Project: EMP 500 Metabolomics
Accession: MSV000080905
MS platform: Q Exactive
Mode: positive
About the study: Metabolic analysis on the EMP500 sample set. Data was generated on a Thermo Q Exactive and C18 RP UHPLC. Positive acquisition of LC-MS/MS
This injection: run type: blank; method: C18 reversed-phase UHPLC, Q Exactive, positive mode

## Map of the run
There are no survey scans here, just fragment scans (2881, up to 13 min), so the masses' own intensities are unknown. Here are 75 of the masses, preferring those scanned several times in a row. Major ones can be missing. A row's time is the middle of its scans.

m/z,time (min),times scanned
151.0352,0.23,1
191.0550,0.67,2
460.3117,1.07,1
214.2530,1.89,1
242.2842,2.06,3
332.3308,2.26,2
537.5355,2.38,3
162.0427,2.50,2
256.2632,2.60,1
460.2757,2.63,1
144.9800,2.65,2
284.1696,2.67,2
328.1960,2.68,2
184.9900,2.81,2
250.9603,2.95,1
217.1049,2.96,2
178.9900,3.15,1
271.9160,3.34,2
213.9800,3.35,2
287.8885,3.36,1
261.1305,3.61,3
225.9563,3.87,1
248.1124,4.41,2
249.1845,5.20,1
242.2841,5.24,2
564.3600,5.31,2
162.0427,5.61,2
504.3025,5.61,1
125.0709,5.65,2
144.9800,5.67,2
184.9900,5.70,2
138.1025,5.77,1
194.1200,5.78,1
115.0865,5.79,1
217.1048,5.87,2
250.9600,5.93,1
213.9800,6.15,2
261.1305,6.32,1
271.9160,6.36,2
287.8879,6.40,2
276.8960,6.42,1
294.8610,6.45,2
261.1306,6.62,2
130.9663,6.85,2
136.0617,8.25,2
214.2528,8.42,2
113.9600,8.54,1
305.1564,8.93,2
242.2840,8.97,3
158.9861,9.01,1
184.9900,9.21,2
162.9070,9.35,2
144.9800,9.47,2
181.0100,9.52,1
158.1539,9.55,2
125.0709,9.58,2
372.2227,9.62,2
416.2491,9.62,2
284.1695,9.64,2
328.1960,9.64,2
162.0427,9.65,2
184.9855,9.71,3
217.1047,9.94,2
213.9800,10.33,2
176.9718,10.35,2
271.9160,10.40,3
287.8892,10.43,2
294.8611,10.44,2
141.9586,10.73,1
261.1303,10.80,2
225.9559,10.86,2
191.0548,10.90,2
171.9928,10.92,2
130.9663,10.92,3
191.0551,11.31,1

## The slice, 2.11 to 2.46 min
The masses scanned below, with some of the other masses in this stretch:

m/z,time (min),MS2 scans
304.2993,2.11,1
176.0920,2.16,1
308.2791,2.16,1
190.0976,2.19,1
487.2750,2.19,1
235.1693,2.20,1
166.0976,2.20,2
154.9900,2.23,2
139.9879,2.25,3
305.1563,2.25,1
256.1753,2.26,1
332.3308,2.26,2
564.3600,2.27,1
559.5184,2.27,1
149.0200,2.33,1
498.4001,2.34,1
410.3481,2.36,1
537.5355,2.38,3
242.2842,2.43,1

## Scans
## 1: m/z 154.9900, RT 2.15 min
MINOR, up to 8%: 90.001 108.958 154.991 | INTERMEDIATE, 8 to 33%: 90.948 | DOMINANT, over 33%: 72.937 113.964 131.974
Reads as inorganic or metal-containing ion. Estimated probability 0.80.

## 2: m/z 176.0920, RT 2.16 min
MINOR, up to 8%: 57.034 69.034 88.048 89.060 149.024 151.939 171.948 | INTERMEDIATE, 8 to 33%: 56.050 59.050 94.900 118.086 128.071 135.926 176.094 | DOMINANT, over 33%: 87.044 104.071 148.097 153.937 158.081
The ion is C7H14NO4+. Estimated probability 0.95.
Peak formulas, by exact mass:
m/z 56.050 C3H6N+
m/z 57.034 C3H5O+
m/z 59.050 C3H7O+
m/z 87.044 C4H7O2+
m/z 104.071 C4H10NO2+
m/z 118.086 C5H12NO2+
m/z 128.071 C6H10NO2+
m/z 148.097 C6H14NO3+
m/z 158.081 C7H12NO3+

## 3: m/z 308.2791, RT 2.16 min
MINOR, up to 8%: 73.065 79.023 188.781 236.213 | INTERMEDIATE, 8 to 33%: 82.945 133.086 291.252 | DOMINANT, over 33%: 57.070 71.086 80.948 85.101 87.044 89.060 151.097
C16H38NO4+; most likely C16H34O4 as [M+NH4]+. No structure assigned. Estimated probability 0.92. Class: Organooxygen compounds.
Structure candidates for C16H34O4 [M+NH4]+, most likely first:
2-[2-(2-decoxyethoxy)ethoxy]ethanol, CCCCCCCCCCOCCOCCOCCO, p=0.45
other, p=0.55
Peak formulas, by exact mass:
m/z 57.070 C4H9+
m/z 71.086 C5H11+
m/z 73.065 C4H9O+
m/z 85.101 C6H13+
m/z 87.044 C4H7O2+
m/z 151.097 C6H15O4+
m/z 291.252 C16H35O4+

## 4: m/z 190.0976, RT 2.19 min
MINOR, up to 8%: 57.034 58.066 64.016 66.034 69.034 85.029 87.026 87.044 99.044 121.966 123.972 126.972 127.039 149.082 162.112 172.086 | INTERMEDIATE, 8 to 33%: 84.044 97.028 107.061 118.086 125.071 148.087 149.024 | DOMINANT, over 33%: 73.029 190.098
The ion is C10H12N3O+. This scan alone may not settle the call.

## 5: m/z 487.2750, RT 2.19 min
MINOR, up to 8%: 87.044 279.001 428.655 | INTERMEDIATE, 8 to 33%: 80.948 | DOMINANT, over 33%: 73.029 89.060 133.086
Tentative composition C21H43O12+. Estimated probability 0.54.
Structure candidates for C21H42O12 [M+H]+, most likely first:
O=COCCOCCOCCOCCOCCOCCOCCOCCOCCOCCO (in silico), p=0.14
other, p=0.86
Peak formulas, by exact mass:
m/z 73.029 C3H5O2+
m/z 89.060 C4H9O2+

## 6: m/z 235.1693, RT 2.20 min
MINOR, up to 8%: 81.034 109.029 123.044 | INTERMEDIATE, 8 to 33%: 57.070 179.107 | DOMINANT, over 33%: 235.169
The ion is C15H23O2+. Estimated probability 1.00.
Peak formulas, by exact mass:
m/z 57.070 C4H9+
m/z 81.034 C5H5O+
m/z 109.029 C6H5O2+
m/z 123.044 C7H7O2+
m/z 179.107 C11H15O2+
m/z 235.169 precursor

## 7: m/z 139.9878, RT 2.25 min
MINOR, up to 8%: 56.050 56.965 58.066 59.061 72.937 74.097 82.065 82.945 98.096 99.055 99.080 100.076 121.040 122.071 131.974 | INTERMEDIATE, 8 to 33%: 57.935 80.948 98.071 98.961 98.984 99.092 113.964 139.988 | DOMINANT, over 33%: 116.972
Reads as nickel adduct ion (NiC4H6N2+). Estimated probability 0.60.

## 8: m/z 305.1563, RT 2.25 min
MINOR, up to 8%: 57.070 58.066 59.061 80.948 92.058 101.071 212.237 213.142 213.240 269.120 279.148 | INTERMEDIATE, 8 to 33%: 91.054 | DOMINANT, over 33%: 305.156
The ion is C12H26NaO7+. Another ion of the same compound would help confirm this.

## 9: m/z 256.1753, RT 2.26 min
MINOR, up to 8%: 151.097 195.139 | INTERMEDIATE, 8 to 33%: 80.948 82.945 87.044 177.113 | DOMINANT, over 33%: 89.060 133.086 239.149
[M+NH4]+ of C10H22O6; probably pentaethylene glycol, OCCOCCOCCOCCOCCO or a near isomer. Estimated probability 0.73. Class: Organooxygen compounds.
Structure candidates for C10H22O6 [M+NH4]+, most likely first:
pentaethylene glycol, OCCOCCOCCOCCOCCO, p=0.44
other, p=0.56
Peak formulas, by exact mass:
m/z 87.044 C4H7O2+
m/z 89.060 C4H9O2+
m/z 177.113 C8H17O4+
m/z 239.149 C10H23O6+

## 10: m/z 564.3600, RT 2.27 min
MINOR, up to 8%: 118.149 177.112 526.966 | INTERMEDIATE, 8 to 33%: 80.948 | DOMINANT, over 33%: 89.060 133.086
[M+NH4]+ of C24H50O13: dodecaethylene glycol, OCCOCCOCCOCCOCCOCCOCCOCCOCCOCCOCCOCCO, or an isomer much like it. Estimated probability 0.92. Class: Organooxygen compounds.
Structure candidates for C24H50O13 [M+NH4]+, most likely first:
dodecaethylene glycol, OCCOCCOCCOCCOCCOCCOCCOCCOCCOCCOCCOCCO, p=0.47
other, p=0.53
Peak formulas, by exact mass:
m/z 89.060 C4H9O2+
m/z 177.112 C8H17O4+

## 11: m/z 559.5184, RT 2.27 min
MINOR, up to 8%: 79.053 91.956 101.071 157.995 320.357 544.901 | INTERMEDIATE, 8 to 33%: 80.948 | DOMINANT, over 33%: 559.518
Reads as inorganic or metal-containing ion. This scan alone may not settle the call. Estimated probability 0.78.

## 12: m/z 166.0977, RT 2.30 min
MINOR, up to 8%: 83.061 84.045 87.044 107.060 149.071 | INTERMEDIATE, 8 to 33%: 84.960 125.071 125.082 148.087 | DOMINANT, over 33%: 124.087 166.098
The ion is C8H12N3O+. Estimated probability 0.99.
Peak formulas, by exact mass:
m/z 83.061 C4H7N2+
m/z 84.045 C4H6NO+
m/z 107.060 C6H7N2+
m/z 124.087 C6H10N3+
m/z 125.071 C6H9N2O+
m/z 148.087 C8H10N3+
m/z 149.071 C8H9N2O+
m/z 166.098 precursor

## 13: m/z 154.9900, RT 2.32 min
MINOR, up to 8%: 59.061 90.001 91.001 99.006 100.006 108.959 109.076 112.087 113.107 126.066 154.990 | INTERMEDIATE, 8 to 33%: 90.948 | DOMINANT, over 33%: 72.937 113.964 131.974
Reads as inorganic or metal-containing ion. Estimated probability 0.80.

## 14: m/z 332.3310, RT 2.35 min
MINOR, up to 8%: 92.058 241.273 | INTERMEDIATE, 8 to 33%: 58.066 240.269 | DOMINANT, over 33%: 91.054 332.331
The ion is C23H42N+. Estimated probability 1.00. Class: Benzene and substituted derivatives.
Peak formulas, by exact mass:
m/z 58.066 C3H8N+
m/z 91.054 C7H7+
m/z 240.269 C16H34N+
m/z 332.331 precursor

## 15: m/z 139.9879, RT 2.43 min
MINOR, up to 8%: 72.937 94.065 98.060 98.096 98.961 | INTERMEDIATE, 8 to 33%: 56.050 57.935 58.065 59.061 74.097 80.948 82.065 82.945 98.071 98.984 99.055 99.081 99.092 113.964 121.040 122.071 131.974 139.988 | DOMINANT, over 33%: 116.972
Reads as inorganic or metal-containing ion. This scan alone may not settle the call. Estimated probability 0.78.

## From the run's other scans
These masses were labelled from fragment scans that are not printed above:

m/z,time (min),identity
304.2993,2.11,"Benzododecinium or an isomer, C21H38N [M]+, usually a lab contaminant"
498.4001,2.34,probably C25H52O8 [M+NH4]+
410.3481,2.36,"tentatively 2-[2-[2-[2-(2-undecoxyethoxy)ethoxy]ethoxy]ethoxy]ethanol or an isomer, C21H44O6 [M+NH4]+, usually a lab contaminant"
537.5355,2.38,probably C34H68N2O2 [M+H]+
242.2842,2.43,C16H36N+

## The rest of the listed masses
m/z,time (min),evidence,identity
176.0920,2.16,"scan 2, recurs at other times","C7H14NO4+ (perhaps background, or a peak's tail)"
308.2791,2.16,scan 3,probably C16H34O4 [M+NH4]+
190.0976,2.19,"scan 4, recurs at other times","probably C10H12N3O+ (perhaps background, or a peak's tail)"
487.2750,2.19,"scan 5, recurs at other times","tentatively C21H43O12+ (perhaps background, or a peak's tail)"
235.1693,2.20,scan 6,C15H23O2+
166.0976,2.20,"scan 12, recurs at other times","C8H12N3O+ (perhaps background, or a peak's tail)"
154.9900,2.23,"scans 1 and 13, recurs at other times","probably an inorganic or metal-containing ion (perhaps background, or a peak's tail)"
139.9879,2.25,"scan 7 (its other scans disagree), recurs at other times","probably a nickel adduct ion (perhaps background, or a peak's tail)"
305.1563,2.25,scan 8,probably C12H26NaO7+
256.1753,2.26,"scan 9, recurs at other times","likely pentaethylene glycol or an isomer, C10H22O6 [M+NH4]+, usually a lab contaminant (perhaps background, or a peak's tail)"
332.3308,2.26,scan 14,C23H42N+
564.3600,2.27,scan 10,"dodecaethylene glycol or an isomer, C24H50O13 [M+NH4]+, usually a lab contaminant"
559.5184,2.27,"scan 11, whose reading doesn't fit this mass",not assigned
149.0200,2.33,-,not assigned